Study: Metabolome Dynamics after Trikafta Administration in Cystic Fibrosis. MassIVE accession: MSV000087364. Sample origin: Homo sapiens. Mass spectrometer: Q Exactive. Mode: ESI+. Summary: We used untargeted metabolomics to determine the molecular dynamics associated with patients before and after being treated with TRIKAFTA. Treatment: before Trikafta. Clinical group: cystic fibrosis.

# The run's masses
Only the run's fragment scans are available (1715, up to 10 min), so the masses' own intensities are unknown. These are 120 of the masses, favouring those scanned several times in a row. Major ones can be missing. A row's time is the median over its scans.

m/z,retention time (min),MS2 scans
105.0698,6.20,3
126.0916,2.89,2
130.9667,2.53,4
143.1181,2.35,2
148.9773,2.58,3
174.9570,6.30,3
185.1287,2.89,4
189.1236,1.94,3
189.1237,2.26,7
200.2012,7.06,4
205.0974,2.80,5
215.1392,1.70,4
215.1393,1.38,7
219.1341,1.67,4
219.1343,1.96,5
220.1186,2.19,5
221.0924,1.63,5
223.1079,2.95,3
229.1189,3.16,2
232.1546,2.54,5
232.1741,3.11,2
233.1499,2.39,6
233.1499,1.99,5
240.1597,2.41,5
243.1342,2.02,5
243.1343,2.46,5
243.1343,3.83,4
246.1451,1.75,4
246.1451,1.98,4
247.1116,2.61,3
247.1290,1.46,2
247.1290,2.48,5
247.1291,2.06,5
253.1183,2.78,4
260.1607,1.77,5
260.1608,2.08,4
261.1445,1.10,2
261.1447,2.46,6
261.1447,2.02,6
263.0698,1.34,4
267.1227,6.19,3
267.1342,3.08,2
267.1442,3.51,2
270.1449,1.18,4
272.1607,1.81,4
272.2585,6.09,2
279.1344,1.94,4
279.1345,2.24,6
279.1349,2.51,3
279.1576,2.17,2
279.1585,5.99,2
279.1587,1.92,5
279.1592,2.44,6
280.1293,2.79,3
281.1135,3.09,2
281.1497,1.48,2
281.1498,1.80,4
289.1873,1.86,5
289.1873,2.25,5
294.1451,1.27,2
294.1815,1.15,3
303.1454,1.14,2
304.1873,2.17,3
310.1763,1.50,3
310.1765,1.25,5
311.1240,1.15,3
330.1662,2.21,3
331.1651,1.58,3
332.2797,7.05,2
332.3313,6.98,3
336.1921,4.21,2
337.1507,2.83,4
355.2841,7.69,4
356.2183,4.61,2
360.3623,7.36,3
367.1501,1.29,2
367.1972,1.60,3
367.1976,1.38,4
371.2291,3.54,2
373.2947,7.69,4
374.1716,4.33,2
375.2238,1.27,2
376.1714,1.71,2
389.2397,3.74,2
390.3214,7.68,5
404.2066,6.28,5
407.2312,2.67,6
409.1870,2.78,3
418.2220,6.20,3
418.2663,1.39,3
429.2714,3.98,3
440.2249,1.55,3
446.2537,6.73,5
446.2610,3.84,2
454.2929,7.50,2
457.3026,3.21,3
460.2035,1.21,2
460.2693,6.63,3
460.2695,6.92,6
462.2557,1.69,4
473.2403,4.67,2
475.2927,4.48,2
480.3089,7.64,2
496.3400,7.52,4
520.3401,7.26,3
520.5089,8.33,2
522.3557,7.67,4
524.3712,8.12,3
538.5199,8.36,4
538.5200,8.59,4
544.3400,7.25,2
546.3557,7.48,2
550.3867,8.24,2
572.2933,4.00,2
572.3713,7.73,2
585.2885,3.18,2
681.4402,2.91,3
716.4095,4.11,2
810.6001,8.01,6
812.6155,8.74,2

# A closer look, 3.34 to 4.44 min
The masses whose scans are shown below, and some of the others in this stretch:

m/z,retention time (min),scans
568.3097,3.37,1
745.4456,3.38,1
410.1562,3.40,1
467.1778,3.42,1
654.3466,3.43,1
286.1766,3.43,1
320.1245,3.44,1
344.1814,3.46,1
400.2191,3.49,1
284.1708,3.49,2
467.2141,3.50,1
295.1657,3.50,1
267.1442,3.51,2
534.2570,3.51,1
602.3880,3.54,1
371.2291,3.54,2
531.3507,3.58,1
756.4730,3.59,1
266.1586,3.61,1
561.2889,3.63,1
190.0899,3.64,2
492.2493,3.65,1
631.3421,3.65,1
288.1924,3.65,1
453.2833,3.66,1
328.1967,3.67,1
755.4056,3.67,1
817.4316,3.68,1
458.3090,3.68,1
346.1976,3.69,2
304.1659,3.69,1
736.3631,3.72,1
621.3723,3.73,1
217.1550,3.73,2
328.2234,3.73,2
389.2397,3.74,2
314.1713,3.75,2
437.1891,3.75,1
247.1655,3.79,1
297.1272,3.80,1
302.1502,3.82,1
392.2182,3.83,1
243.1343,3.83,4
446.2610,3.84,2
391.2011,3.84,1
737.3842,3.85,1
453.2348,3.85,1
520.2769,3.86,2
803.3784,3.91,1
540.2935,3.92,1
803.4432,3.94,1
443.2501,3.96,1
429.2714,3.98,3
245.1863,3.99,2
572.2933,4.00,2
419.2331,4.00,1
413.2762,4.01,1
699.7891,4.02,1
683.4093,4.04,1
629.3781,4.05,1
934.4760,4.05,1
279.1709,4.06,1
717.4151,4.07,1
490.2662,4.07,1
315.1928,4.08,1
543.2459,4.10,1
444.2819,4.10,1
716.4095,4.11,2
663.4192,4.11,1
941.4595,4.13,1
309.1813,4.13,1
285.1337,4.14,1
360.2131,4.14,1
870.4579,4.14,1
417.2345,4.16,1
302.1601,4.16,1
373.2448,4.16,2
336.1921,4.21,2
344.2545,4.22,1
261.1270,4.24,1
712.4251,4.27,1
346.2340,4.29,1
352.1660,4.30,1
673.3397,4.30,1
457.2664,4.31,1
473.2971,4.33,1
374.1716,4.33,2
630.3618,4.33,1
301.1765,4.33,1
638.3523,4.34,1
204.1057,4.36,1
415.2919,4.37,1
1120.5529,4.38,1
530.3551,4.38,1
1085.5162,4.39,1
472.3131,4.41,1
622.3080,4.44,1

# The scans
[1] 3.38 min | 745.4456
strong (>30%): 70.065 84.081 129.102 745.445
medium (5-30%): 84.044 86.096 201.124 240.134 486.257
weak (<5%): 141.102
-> C33H61N8O11+; most likely C33H60N8O11 as [M+H]+. No structure assigned. (p = 0.99). Likely class: Polypeptides.
Peak formulas, by exact mass: 745.445 C33H61N8O11+ (precursor); 486.257 C21H36N5O8+; 240.134 C11H18N3O3+; 201.124 C9H17N2O3+; 141.102 C7H13N2O+; 129.102 C6H13N2O+; 86.096 C5H12N+; 84.081 C5H10N+; 84.044 C4H6NO+; 70.065 C4H8N+

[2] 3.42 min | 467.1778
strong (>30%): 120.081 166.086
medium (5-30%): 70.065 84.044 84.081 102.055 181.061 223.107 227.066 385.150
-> C20H27N4O9+; most likely C20H26N4O9 as [M+H]+. No structure assigned. (p = 0.99).
Peak formulas, by exact mass: 227.066 C9H11N2O5+; 223.107 C11H15N2O3+; 181.061 C8H9N2O3+; 166.086 C9H12NO2+; 120.081 C8H10N+; 102.055 C4H8NO2+; 84.081 C5H10N+; 84.044 C4H6NO+; 70.065 C4H8N+
Structure candidates for C20H26N4O9 [M+H]+, most likely first: NC(CCC(=O)O)C(=O)NC(CC(=O)O)C(=O)NCC(=O)NC(Cc1ccccc1)C(=O)O (in silico): 0.23; other: 0.77

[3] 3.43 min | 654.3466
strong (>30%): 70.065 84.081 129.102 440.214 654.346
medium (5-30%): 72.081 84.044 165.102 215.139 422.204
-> C29H48N7O10+; most likely C29H47N7O10 as [M+H]+. No structure assigned. (p = 0.94). Likely class: Polypeptides.
Peak formulas, by exact mass: 654.346 C29H48N7O10+ (precursor); 440.214 C19H30N5O7+; 422.204 C19H28N5O6+; 215.139 C10H19N2O3+; 165.102 C9H13N2O+; 129.102 C6H13N2O+; 84.081 C5H10N+; 84.044 C4H6NO+; 72.081 C4H10N+; 70.065 C4H8N+
Structure candidates for C29H47N7O10 [M+H]+, most likely first: CC(NC(=O)C(CCCCN)NC(=O)C(CCC(=O)O)NC(=O)C1CCC(=O)N1)C(=O)N1CCCC1C(=O)NC(C(=O)O)C(C)C (in silico): 0.19; other: 0.81

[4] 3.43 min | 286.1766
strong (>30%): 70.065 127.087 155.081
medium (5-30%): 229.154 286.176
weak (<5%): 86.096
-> C13H24N3O4+; most likely C13H23N3O4 as [M+H]+. No structure assigned. (p = 0.98).
Peak formulas, by exact mass: 286.176 C13H24N3O4+ (precursor); 229.154 C11H21N2O3+ (C2H3NO lost); 155.081 C7H11N2O2+; 127.087 C6H11N2O+; 70.065 C4H8N+
Structure candidates for C13H23N3O4 [M+H]+, most likely first: Gly-Pro-Ile, CCC(C)C(NC(=O)C1CCCN1C(=O)CN)C(=O)O: 0.16; Gly-Pro-Leu, CC(C)CC(NC(=O)C1CCCN1C(=O)CN)C(=O)O: 0.10; other: 0.74

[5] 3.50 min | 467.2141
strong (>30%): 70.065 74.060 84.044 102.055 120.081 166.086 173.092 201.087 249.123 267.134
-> C21H31N4O8+; most likely C21H30N4O8 as [M+H]+. No structure assigned. (p = 0.99). Likely class: Polypeptides.
Peak formulas, by exact mass: 267.134 C13H19N2O4+; 249.123 C13H17N2O3+; 201.087 C8H13N2O4+; 173.092 C7H13N2O3+; 166.086 C9H12NO2+; 120.081 C8H10N+; 102.055 C4H8NO2+; 84.044 C4H6NO+; 74.060 C3H8NO+; 70.065 C4H8N+
Structure candidates for C21H30N4O8 [M+H]+, most likely first: CC(N)C(=O)NC(CCC(=O)O)C(=O)NC(C(=O)NC(Cc1ccccc1)C(=O)O)C(C)O: 0.46; other: 0.54

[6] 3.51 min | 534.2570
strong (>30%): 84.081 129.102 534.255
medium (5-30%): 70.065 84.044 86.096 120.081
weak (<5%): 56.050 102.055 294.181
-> Best ion formula, uncertain: C25H36N5O8+. (p = 0.66).
Peak formulas, by exact mass: 534.255 C25H36N5O8+ (precursor); 294.181 C15H24N3O3+; 129.102 C6H13N2O+; 120.081 C8H10N+; 86.096 C5H12N+; 84.081 C5H10N+; 84.044 C4H6NO+; 70.065 C4H8N+; 56.050 C3H6N+

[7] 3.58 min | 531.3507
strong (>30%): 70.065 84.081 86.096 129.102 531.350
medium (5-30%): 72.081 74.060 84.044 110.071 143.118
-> C24H47N6O7+; most likely C24H46N6O7 as [M+H]+. No structure assigned. (p = 0.94).
Peak formulas, by exact mass: 531.350 C24H47N6O7+ (precursor); 143.118 C7H15N2O+; 129.102 C6H13N2O+; 110.071 C5H8N3+; 86.096 C5H12N+; 84.081 C5H10N+; 84.044 C4H6NO+; 74.060 C3H8NO+; 72.081 C4H10N+; 70.065 C4H8N+
Structure candidates for C24H46N6O7 [M+H]+, most likely first: CC(C)CC(NC(=O)CNC(=O)C(NC(=O)C(CC(C)C)NC(=O)C(N)CCCCN)C(C)O)C(=O)O (in silico): 0.07; CCC(C)C(NC(=O)CNC(=O)C(NC(=O)C(CC(C)C)NC(=O)C(N)CCCCN)C(C)O)C(=O)O (in silico): 0.03; other: 0.90

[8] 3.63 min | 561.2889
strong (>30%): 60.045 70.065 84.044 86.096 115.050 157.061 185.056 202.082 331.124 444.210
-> Best ion formula, uncertain: C23H41N6O10+. (p = 0.52).
Peak formulas, by exact mass: 444.210 C18H30N5O8+; 331.124 C12H19N4O7+; 202.082 C7H12N3O4+; 185.056 C7H9N2O4+; 157.061 C6H9N2O3+; 115.050 C4H7N2O2+; 86.096 C5H12N+; 84.044 C4H6NO+; 70.065 C4H8N+; 60.045 C2H6NO+
Structure candidates for C23H40N6O10 [M+H]+, most likely first: CCC(C)C(NC(=O)C(CCC(=O)O)NC(=O)C(CO)NC(=O)CNC(=O)CNC(=O)C(N)C(C)C)C(=O)O: 0.11; CC(C)CC(NC(=O)C(CCC(=O)O)NC(=O)C(CC(N)=O)NC(=O)C(N)CO)C(=O)NC(C(=O)O)C(C)C (in silico): 0.05; other: 0.84

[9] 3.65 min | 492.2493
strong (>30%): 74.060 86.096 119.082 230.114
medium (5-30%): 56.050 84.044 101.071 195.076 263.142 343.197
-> C20H38N5O7S+; most likely C20H37N5O7S as [M+H]+. No structure assigned. (p = 0.99).
Peak formulas, by exact mass: 343.197 C15H27N4O5+; 230.114 C9H16N3O4+; 195.076 C9H11N2O3+; 119.082 C4H11N2O2+; 101.071 C4H9N2O+; 86.096 C5H12N+; 84.044 C4H6NO+; 74.060 C3H8NO+; 56.050 C3H6N+
Structure candidates for C20H37N5O7S [M+H]+, most likely first: CSCCC(NC(=O)C(CC(C)C)NC(=O)C(CCC(N)=O)NC(=O)C(N)C(C)O)C(=O)O (in silico): 0.11; CCC(C)C(NC(=O)C(CCC(N)=O)NC(=O)C(N)C(C)O)C(=O)NC(CCSC)C(=O)O (in silico): 0.07; other: 0.82

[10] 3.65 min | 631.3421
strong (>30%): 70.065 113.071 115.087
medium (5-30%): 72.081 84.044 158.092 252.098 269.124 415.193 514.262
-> C26H47N8O10+; most likely C26H46N8O10 as [M+H]+. No structure assigned. (p = 0.92). Likely class: Carboxylic acids and derivatives.
Peak formulas, by exact mass: 514.262 C21H36N7O8+; 415.193 C16H27N6O7+; 252.098 C11H14N3O4+; 158.092 C6H12N3O2+; 115.087 C5H11N2O+; 113.071 C5H9N2O+; 84.044 C4H6NO+; 72.081 C4H10N+; 70.065 C4H8N+
Structure candidates for C26H46N8O10 [M+H]+, most likely first: CC(=O)NC(CO)C(=O)NC(CCCNC(N)=O)C(=O)NC(CCC(N)=O)C(=O)NC(C(=O)NC(C(=O)O)C(C)C)C(C)C (in silico): 0.17; other: 0.83

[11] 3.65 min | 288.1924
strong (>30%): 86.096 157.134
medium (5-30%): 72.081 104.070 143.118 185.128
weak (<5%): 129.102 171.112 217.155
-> C13H26N3O4+; most likely C13H25N3O4 as [M+H]+. No structure assigned. (p = 0.97). Likely class: Polypeptides.
Peak formulas, by exact mass: 217.155 C10H21N2O3+ (C3H5NO lost); 185.128 C9H17N2O2+; 171.112 C8H15N2O2+; 157.134 C8H17N2O+; 143.118 C7H15N2O+; 104.070 C4H10NO2+; 86.096 C5H12N+; 72.081 C4H10N+

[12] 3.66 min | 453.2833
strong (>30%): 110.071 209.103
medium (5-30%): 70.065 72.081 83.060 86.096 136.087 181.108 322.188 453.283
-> C21H37N6O5+; most likely C21H36N6O5 as [M+H]+. No structure assigned. (p = 0.99). Likely class: Polypeptides.
Peak formulas, by exact mass: 453.283 C21H37N6O5+ (precursor); 322.188 C15H24N5O3+; 209.103 C9H13N4O2+; 181.108 C8H13N4O+; 136.087 C7H10N3+; 110.071 C5H8N3+; 86.096 C5H12N+; 83.060 C4H7N2+; 72.081 C4H10N+; 70.065 C4H8N+

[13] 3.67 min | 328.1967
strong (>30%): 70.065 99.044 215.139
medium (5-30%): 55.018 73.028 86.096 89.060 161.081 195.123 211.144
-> The ion is C13H30NO8+. (p = 0.95).
Peak formulas, by exact mass: 195.123 C8H19O5+; 161.081 C7H13O4+; 99.044 C5H7O2+; 89.060 C4H9O2+; 73.028 C3H5O2+; 55.018 C3H3O+

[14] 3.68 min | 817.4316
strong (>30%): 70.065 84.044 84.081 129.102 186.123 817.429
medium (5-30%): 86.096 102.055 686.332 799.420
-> C35H61N8O14+; most likely C35H60N8O14 as [M+H]+. No structure assigned. (p = 0.89).
Peak formulas, by exact mass: 817.429 C35H61N8O14+ (precursor); 799.420 C35H59N8O13+ (H2O lost); 186.123 C8H16N3O2+; 129.102 C6H13N2O+; 102.055 C4H8NO2+; 86.096 C5H12N+; 84.081 C5H10N+; 84.044 C4H6NO+; 70.065 C4H8N+

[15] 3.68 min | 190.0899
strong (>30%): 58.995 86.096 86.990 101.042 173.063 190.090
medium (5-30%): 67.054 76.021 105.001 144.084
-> C8H16NO2S+; most likely C8H15NO2S as [M+H]+. No structure assigned. (p = 1.00).
Peak formulas, by exact mass: 190.090 C8H16NO2S+ (precursor); 173.063 C8H13O2S+ (NH3 lost); 144.084 C7H14NS+ (CH2O2 lost); 105.001 C3H5O2S+ (C5H11N lost); 101.042 C5H9S+ (C3H7NO2 lost); 86.990 C3H3OS+; 86.096 C5H12N+; 76.021 C2H6NS+; 67.054 C5H7+; 58.995 C2H3S+
Structure candidates for C8H15NO2S [M+H]+, most likely first: 2-(2-methylpropyl)-1,3-thiazolidine-4-carboxylic acid, CC(C)CC1NC(C(=O)O)CS1: 0.35; 2-butyl-1,3-thiazolidine-4-carboxylic acid, CCCCC1NC(C(=O)O)CS1: 0.17; 2-butan-2-yl-1,3-thiazolidine-4-carboxylic acid, CCC(C)C1NC(C(=O)O)CS1: 0.03; other: 0.45

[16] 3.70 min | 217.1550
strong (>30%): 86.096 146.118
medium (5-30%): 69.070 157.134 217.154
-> C10H21N2O3+; most likely C10H20N2O3 as [M+H]+. No structure assigned. (p = 0.99). Likely class: Carboxylic acids and derivatives.
Peak formulas, by exact mass: 217.154 C10H21N2O3+ (precursor); 157.134 C8H17N2O+ (C2H4O2 lost); 146.118 C7H16NO2+ (C3H5NO lost); 86.096 C5H12N+; 69.070 C5H9+

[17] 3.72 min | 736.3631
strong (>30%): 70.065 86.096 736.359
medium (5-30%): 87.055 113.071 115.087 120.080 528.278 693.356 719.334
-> C32H50N9O11+; most likely C32H49N9O11 as [M+H]+. No structure assigned. (p = 0.97).
Peak formulas, by exact mass: 736.359 C32H50N9O11+ (precursor); 719.334 C32H47N8O11+ (NH3 lost); 693.356 C31H49N8O10+ (HNCO lost); 528.278 C22H38N7O8+; 120.080 C8H10N+; 115.087 C5H11N2O+; 113.071 C5H9N2O+; 87.055 C3H7N2O+; 86.096 C5H12N+; 70.065 C4H8N+

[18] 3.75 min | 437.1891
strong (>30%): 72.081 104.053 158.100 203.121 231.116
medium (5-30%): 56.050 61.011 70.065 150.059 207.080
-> C17H33N4O5S2+; most likely C17H32N4O5S2 as [M+H]+. No structure assigned. (p = 1.00). Likely class: Polypeptides.
Peak formulas, by exact mass: 231.116 C10H19N2O2S+; 203.121 C9H19N2OS+; 158.100 C8H16NS+; 150.059 C5H12NO2S+; 104.053 C4H10NS+; 72.081 C4H10N+; 70.065 C4H8N+; 61.011 C2H5S+; 56.050 C3H6N+
Structure candidates for C17H32N4O5S2 [M+H]+, most likely first: CSCCC(N)C(=O)NC(C(=O)NCC(=O)NC(CCSC)C(=O)O)C(C)C (in silico): 0.23; other: 0.77

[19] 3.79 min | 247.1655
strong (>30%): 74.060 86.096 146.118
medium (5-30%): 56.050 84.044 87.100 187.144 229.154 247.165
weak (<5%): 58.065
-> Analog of Thr-Ile (CCC(C)C(NC(=O)C(N)C(C)O)C(=O)O); mass difference +14.0157, +CH2. Ion C11H23N2O4+, neutral C11H22N2O4. Probably one more CH2 (methylated form or homolog); the site is not known. The formula is firmer than the structure.
Peak formulas, by exact mass: 247.165 C11H23N2O4+ (precursor); 229.154 C11H21N2O3+ (H2O lost); 187.144 C9H19N2O2+ (C2H4O2 lost); 146.118 C7H16NO2+; 86.096 C5H12N+; 84.044 C4H6NO+; 74.060 C3H8NO+; 58.065 C3H8N+; 56.050 C3H6N+

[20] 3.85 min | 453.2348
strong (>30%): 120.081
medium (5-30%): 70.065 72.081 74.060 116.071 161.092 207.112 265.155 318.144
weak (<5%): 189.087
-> C21H33N4O7+; most likely C21H32N4O7 as [M+H]+. No structure assigned. (p = 0.90). Likely class: Polypeptides.
Peak formulas, by exact mass: 265.155 C14H21N2O3+; 207.112 C11H15N2O2+; 161.092 C6H13N2O3+; 120.081 C8H10N+; 116.071 C5H10NO2+; 74.060 C3H8NO+; 72.081 C4H10N+; 70.065 C4H8N+
Structure candidates for C21H32N4O7 [M+H]+, most likely first: CC(C)C(NC(=O)C(Cc1ccccc1)NC(=O)C(CO)NC(=O)C(N)C(C)O)C(=O)O (in silico): 0.17; other: 0.83

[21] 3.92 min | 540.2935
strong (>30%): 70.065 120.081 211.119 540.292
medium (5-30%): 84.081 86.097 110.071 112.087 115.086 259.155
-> C27H38N7O5+; most likely C27H37N7O5 as [M+H]+. No structure assigned. (p = 0.96). Likely class: Polypeptides.
Peak formulas, by exact mass: 540.292 C27H38N7O5+ (precursor); 259.155 C14H19N4O+; 211.119 C9H15N4O2+; 120.081 C8H10N+; 115.086 C5H11N2O+; 112.087 C5H10N3+; 110.071 C5H8N3+; 86.097 C5H12N+; 84.081 C5H10N+; 70.065 C4H8N+
Structure candidates for C27H37N7O5 [M+H]+, most likely first: CC(N)C(=O)NC(CCCNC(=N)N)C(=O)NC(Cc1ccccc1)C(=O)NC(Cc1ccccc1)C(=O)O (in silico): 0.16; other: 0.84

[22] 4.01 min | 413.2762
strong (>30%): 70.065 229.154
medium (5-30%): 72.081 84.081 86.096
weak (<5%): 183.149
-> C20H37N4O5+; most likely C20H36N4O5 as [M+H]+. No structure assigned. (p = 0.98). Likely class: Polypeptides.
Peak formulas, by exact mass: 229.154 C11H21N2O3+; 86.096 C5H12N+; 84.081 C5H10N+; 72.081 C4H10N+; 70.065 C4H8N+

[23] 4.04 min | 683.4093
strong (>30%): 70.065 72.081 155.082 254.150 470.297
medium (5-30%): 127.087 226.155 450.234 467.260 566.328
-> C31H55N8O9+; most likely C31H54N8O9 as [M+H]+. No structure assigned. (p = 0.97). Likely class: Polypeptides.
Peak formulas, by exact mass: 566.328 C26H44N7O7+; 470.297 C22H40N5O6+; 467.260 C21H35N6O6+; 450.234 C21H32N5O6+; 254.150 C12H20N3O3+; 226.155 C11H20N3O2+; 155.082 C7H11N2O2+; 127.087 C6H11N2O+; 72.081 C4H10N+; 70.065 C4H8N+
Structure candidates for C31H54N8O9 [M+H]+, most likely first: CC(C)C(N)C(=O)NC(CC(N)=O)C(=O)N1CCCC1C(=O)NCC(=O)NC(C(=O)NC(C(=O)NC(C(=O)O)C(C)C)C(C)C)C(C)C (in silico): 0.10; other: 0.90

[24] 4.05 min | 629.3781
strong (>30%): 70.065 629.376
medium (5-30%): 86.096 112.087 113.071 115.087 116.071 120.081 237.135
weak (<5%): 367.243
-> C31H49N8O6+; most likely C31H48N8O6 as [M+H]+. No structure assigned. (p = 1.00). Likely class: Polypeptides.
Peak formulas, by exact mass: 629.376 C31H49N8O6+ (precursor); 237.135 C11H17N4O2+; 120.081 C8H10N+; 116.071 C5H10NO2+; 115.087 C5H11N2O+; 113.071 C5H9N2O+; 112.087 C5H10N3+; 86.096 C5H12N+; 70.065 C4H8N+
Structure candidates for C31H48N8O6 [M+H]+, most likely first: CC(C)CC(N)C(=O)N1CCCC1C(=O)NC(CCCNC(=N)N)C(=O)NC(Cc1ccccc1)C(=O)N1CCCC1C(=O)O (in silico): 0.09; CCC(C)C(N)C(=O)N1CCCC1C(=O)NC(CCCNC(=N)N)C(=O)NC(Cc1ccccc1)C(=O)N1CCCC1C(=O)O (in silico): 0.04; other: 0.87

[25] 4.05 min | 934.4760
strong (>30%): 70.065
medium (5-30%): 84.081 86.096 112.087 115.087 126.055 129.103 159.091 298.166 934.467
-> Low-mass fragments fit 159.091 C10H11N2+, 129.103 C6H13N2O+, 126.055 C6H8NO2+, 115.087 C5H11N2O+, 112.087 C5H10N3+, 86.096 C5H12N+, 84.081 C5H10N+, 70.065 C4H8N+.

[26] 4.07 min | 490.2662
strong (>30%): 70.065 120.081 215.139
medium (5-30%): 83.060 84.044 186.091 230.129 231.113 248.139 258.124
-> C24H36N5O6+; most likely C24H35N5O6 as [M+H]+. No structure assigned. (p = 1.00). Likely class: Polypeptides.
Peak formulas, by exact mass: 258.124 C14H16N3O2+; 248.139 C13H18N3O2+; 231.113 C13H15N2O2+; 230.129 C13H16N3O+; 215.139 C10H19N2O3+; 186.091 C12H12NO+; 120.081 C8H10N+; 84.044 C4H6NO+; 83.060 C4H7N2+; 70.065 C4H8N+
Structure candidates for C24H35N5O6 [M+H]+, most likely first: CC(C)C(NC(=O)C1CCCN1C(=O)C(Cc1ccccc1)NC(=O)C(N)CCC(N)=O)C(=O)O (in silico): 0.22; other: 0.78

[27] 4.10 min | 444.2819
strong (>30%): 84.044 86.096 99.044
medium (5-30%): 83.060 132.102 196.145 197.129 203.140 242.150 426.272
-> C20H38N5O6+; most likely C20H37N5O6 as [M+H]+. No structure assigned. (p = 0.99).
Peak formulas, by exact mass: 426.272 C20H36N5O5+ (H2O lost); 242.150 C11H20N3O3+; 203.140 C9H19N2O3+; 197.129 C10H17N2O2+; 196.145 C10H18N3O+; 132.102 C6H14NO2+; 99.044 C5H7O2+; 86.096 C5H12N+; 84.044 C4H6NO+; 83.060 C4H7N2+

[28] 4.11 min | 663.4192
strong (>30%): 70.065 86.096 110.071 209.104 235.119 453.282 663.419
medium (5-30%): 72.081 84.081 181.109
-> C32H55N8O7+; most likely C32H54N8O7 as [M+H]+. No structure assigned. (p = 0.95).
Peak formulas, by exact mass: 663.419 C32H55N8O7+ (precursor); 453.282 C21H37N6O5+; 209.104 C9H13N4O2+; 181.109 C8H13N4O+; 110.071 C5H8N3+; 86.096 C5H12N+; 84.081 C5H10N+; 72.081 C4H10N+; 70.065 C4H8N+

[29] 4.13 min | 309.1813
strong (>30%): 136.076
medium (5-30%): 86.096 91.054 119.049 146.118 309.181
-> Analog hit: H-Tyr-Leu-OH | CC(C)CC(NC(=O)C(N)Cc1ccc(O)cc1)C(=O)O | [M+H]+ | delta +14.0157 | +CH2. Likely C16H24N2O4, observed as [M+H]+. Most simply one more CH2 (methylated form or homolog), position undetermined. The scaffold is a hypothesis.
Peak formulas, by exact mass: 309.181 C16H25N2O4+ (precursor); 146.118 C7H16NO2+; 136.076 C8H10NO+; 119.049 C8H7O+; 91.054 C7H7+; 86.096 C5H12N+

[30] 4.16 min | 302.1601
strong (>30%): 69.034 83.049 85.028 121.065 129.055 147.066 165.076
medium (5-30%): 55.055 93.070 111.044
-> The ion is C14H24NO6+. (p = 1.00).
Peak formulas, by exact mass: 165.076 C6H13O5+; 147.066 C6H11O4+; 129.055 C6H9O3+; 121.065 C8H9O+; 111.044 C6H7O2+; 93.070 C7H9+; 85.028 C4H5O2+; 83.049 C5H7O+; 69.034 C4H5O+; 55.055 C4H7+

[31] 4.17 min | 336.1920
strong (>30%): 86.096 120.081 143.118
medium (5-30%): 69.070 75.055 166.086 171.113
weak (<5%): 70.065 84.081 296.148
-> C17H26N3O4+; most likely C17H25N3O4 as [M+H]+. No structure assigned. (p = 0.98).
Peak formulas, by exact mass: 171.113 C8H15N2O2+; 166.086 C9H12NO2+; 143.118 C7H15N2O+; 120.081 C8H10N+; 86.096 C5H12N+; 75.055 C2H7N2O+; 70.065 C4H8N+; 69.070 C5H9+
Structure candidates for C17H25N3O4 [M+H]+, most likely first: Gly-Leu-Phe, CC(C)CC(NC(=O)CN)C(=O)NC(Cc1ccccc1)C(=O)O: 0.20; Leu-Gly-Phe, CC(C)CC(N)C(=O)NCC(=O)NC(Cc1ccccc1)C(=O)O: 0.05; Val-Ala-Phe, CC(NC(=O)C(N)C(C)C)C(=O)NC(Cc1ccccc1)C(=O)O: 0.04; other: 0.71

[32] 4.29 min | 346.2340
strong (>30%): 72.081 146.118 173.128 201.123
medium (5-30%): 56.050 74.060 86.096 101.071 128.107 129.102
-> C16H32N3O5+; most likely C16H31N3O5 as [M+H]+. No structure assigned. (p = 0.98).
Peak formulas, by exact mass: 201.123 C9H17N2O3+; 173.128 C8H17N2O2+; 146.118 C7H16NO2+; 129.102 C6H13N2O+; 128.107 C7H14NO+; 101.071 C4H9N2O+; 86.096 C5H12N+; 74.060 C3H8NO+; 72.081 C4H10N+; 56.050 C3H6N+

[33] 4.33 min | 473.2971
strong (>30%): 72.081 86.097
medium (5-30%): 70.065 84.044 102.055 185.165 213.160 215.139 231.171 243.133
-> C22H41N4O7+; most likely C22H40N4O7 as [M+H]+. No structure assigned. (p = 0.99).
Peak formulas, by exact mass: 243.133 C11H19N2O4+; 231.171 C11H23N2O3+; 215.139 C10H19N2O3+; 213.160 C11H21N2O2+; 185.165 C10H21N2O+; 102.055 C4H8NO2+; 86.097 C5H12N+; 84.044 C4H6NO+; 72.081 C4H10N+; 70.065 C4H8N+

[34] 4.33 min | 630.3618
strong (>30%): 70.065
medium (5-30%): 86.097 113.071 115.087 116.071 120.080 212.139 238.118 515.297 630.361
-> C31H48N7O7+; most likely C31H47N7O7 as [M+H]+. No structure assigned. (p = 0.98). Likely class: Polypeptides.
Peak formulas, by exact mass: 630.361 C31H48N7O7+ (precursor); 515.297 C26H39N6O5+; 238.118 C11H16N3O3+; 212.139 C10H18N3O2+; 120.080 C8H10N+; 116.071 C5H10NO2+; 115.087 C5H11N2O+; 113.071 C5H9N2O+; 86.097 C5H12N+; 70.065 C4H8N+

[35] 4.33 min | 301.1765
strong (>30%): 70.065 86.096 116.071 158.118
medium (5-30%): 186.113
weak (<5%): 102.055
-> C14H25N2O5+; most likely C14H24N2O5 as [M+H]+. No structure assigned. (p = 1.00). Likely class: Carboxylic acids and derivatives.
Peak formulas, by exact mass: 186.113 C9H16NO3+; 158.118 C8H16NO2+; 116.071 C5H10NO2+; 86.096 C5H12N+; 70.065 C4H8N+
Structure candidates for C14H24N2O5 [M+H]+, most likely first: CCC(C)C(NC(=O)C(C)O)C(=O)N1CCCC1C(=O)O (in silico): 0.14; other: 0.86

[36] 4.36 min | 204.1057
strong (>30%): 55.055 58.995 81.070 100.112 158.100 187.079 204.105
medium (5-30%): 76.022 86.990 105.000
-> C9H18NO2S+; most likely C9H17NO2S as [M+H]+. No structure assigned. (p = 0.99). Likely class: Carboxylic acids and derivatives.
Peak formulas, by exact mass: 204.105 C9H18NO2S+ (precursor); 187.079 C9H15O2S+ (NH3 lost); 158.100 C8H16NS+ (CH2O2 lost); 105.000 C3H5O2S+ (C6H13N lost); 100.112 C6H14N+; 86.990 C3H3OS+; 81.070 C6H9+; 76.022 C2H6NS+; 58.995 C2H3S+; 55.055 C4H7+
Structure candidates for C9H17NO2S [M+H]+, most likely first: 2-pentyl-1,3-thiazolidine-4-carboxylic acid, CCCCCC1NC(C(=O)O)CS1: 0.27; 2-pentan-2-yl-1,3-thiazolidine-4-carboxylic acid, CCCC(C)C1NC(C(=O)O)CS1: 0.12; CC(C)CCC1NC(C(=O)O)CS1 (in silico): 0.04; CCC(C)CC1NC(C(=O)O)CS1 (in silico): 0.03; other: 0.54

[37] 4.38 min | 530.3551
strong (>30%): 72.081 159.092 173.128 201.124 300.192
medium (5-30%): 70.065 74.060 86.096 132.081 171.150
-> C25H48N5O7+; most likely C25H47N5O7 as [M+H]+. No structure assigned. (p = 0.98).
Peak formulas, by exact mass: 300.192 C14H26N3O4+; 201.124 C9H17N2O3+; 173.128 C8H17N2O2+; 171.150 C9H19N2O+; 159.092 C10H11N2+; 132.081 C9H10N+; 86.096 C5H12N+; 74.060 C3H8NO+; 72.081 C4H10N+; 70.065 C4H8N+
Structure candidates for C25H47N5O7 [M+H]+, most likely first: CC(C)CC(NC(=O)C(NC(=O)C(NC(=O)C(NC(=O)C(N)C(C)O)C(C)C)C(C)C)C(C)C)C(=O)O (in silico): 0.08; CCC(C)C(NC(=O)C(NC(=O)C(NC(=O)C(NC(=O)C(N)C(C)O)C(C)C)C(C)C)C(C)C)C(=O)O (in silico): 0.03; other: 0.89

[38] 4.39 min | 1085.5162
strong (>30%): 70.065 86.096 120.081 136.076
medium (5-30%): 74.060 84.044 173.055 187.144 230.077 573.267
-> Low-mass fragments fit 136.076 C8H10NO+, 120.081 C8H10N+, 86.096 C5H12N+, 84.044 C4H6NO+, 74.060 C3H8NO+, 70.065 C4H8N+.

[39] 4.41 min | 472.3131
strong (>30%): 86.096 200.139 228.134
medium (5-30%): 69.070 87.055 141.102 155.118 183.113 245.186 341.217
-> C22H42N5O6+; most likely C22H41N5O6 as [M+H]+. No structure assigned. (p = 0.99).
Peak formulas, by exact mass: 341.217 C16H29N4O4+; 245.186 C12H25N2O3+; 228.134 C10H18N3O3+; 200.139 C9H18N3O2+; 183.113 C9H15N2O2+; 155.118 C8H15N2O+; 141.102 C7H13N2O+; 87.055 C3H7N2O+; 86.096 C5H12N+; 69.070 C5H9+

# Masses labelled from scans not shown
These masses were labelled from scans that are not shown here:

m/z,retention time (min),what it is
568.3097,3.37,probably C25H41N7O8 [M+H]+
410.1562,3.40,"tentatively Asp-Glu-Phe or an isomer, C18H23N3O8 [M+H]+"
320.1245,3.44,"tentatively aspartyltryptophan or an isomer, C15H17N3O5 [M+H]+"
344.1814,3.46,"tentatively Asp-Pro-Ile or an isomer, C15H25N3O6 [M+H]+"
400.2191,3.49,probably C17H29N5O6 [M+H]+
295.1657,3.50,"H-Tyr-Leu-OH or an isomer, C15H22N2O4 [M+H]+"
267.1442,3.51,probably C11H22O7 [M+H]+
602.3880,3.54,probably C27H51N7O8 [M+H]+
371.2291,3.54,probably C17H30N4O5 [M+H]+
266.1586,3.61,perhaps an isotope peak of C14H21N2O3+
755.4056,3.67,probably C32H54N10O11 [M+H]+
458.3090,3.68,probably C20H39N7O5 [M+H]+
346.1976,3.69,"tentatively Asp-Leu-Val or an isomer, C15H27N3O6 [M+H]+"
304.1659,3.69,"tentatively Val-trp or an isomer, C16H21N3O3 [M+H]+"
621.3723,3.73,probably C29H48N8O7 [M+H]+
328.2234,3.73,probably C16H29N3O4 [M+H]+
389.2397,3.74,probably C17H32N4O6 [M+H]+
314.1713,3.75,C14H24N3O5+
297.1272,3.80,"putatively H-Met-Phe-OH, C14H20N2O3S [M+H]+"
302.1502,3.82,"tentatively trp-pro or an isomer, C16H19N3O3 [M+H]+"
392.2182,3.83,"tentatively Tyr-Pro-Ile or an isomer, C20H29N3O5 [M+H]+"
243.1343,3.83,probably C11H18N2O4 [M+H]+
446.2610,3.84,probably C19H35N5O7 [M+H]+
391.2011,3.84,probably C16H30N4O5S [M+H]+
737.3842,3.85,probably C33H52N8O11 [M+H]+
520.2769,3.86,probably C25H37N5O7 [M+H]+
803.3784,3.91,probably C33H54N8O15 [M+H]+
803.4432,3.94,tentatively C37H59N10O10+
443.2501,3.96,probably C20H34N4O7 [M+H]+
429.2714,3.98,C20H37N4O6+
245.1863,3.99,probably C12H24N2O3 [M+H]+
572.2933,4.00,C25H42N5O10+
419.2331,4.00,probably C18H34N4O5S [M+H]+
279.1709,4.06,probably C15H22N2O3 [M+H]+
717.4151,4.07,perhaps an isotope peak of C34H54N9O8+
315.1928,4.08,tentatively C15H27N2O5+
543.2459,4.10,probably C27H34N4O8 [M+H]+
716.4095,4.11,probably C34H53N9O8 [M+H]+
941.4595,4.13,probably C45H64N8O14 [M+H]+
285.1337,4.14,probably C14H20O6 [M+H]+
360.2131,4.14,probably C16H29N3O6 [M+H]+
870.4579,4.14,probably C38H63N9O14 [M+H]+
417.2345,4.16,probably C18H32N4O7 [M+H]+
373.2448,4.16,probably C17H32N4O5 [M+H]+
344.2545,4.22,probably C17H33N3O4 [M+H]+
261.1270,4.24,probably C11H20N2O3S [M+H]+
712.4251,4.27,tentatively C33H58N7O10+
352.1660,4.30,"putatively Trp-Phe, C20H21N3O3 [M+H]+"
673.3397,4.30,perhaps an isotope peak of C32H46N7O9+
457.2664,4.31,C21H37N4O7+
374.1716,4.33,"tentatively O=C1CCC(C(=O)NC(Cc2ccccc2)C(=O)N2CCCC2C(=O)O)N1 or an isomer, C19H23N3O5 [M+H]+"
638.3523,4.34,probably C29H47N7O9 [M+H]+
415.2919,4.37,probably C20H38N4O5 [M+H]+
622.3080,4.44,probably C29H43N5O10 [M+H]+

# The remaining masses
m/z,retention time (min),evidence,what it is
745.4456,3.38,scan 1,probably C33H60N8O11 [M+H]+
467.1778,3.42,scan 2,probably C20H26N4O9 [M+H]+
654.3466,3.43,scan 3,probably C29H47N7O10 [M+H]+
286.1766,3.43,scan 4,probably C13H23N3O4 [M+H]+
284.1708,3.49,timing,probably [M+NH4]+ of the molecule that gives 267.1442 (C11H22O7)
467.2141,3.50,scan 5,probably C21H30N4O8 [M+H]+
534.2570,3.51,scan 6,tentatively C25H36N5O8+
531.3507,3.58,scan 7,probably C24H46N6O7 [M+H]+
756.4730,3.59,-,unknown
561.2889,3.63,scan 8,tentatively C23H41N6O10+
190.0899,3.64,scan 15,probably C8H15NO2S [M+H]+
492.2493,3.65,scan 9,probably C20H37N5O7S [M+H]+
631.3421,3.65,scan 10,probably C26H46N8O10 [M+H]+
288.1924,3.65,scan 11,probably C13H25N3O4 [M+H]+
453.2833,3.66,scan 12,probably C21H36N6O5 [M+H]+
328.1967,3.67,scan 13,C13H30NO8+
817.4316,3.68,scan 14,probably C35H60N8O14 [M+H]+
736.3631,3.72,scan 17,probably C32H49N9O11 [M+H]+
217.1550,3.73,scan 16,probably C10H20N2O3 [M+H]+
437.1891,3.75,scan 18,probably C17H32N4O5S2 [M+H]+
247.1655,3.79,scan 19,C11H23N2O4+
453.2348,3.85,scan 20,probably C21H32N4O7 [M+H]+
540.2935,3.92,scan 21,probably C27H37N7O5 [M+H]+
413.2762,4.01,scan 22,probably C20H36N4O5 [M+H]+
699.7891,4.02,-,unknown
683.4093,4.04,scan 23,probably C31H54N8O9 [M+H]+
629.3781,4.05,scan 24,probably C31H48N8O6 [M+H]+
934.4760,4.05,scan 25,unknown
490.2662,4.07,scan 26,probably C24H35N5O6 [M+H]+
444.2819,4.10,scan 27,probably C20H37N5O6 [M+H]+
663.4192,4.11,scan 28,probably C32H54N8O7 [M+H]+
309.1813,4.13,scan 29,probably C16H24N2O4 [M+H]+
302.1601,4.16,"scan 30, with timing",probably [M+NH4]+ of the molecule that gives 285.1337 (C14H20O6)
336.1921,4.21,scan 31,probably C17H25N3O4 [M+H]+
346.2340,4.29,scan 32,probably C16H31N3O5 [M+H]+
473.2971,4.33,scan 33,probably C22H40N4O7 [M+H]+
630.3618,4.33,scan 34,probably C31H47N7O7 [M+H]+
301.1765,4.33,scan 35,probably C14H24N2O5 [M+H]+
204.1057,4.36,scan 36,probably C9H17NO2S [M+H]+
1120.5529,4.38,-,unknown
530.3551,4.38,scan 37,probably C25H47N5O7 [M+H]+
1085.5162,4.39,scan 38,unknown
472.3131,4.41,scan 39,probably C22H41N5O6 [M+H]+

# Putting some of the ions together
- At 3.51 min, 2 masses probably come from one molecule, C11H22O7: 267.1442 [M+H]+ and 284.1708 [M+NH4]+.
- At 4.14 min, 2 masses probably come from one molecule, C14H20O6: 285.1337 [M+H]+ and 302.1601 [M+NH4]+.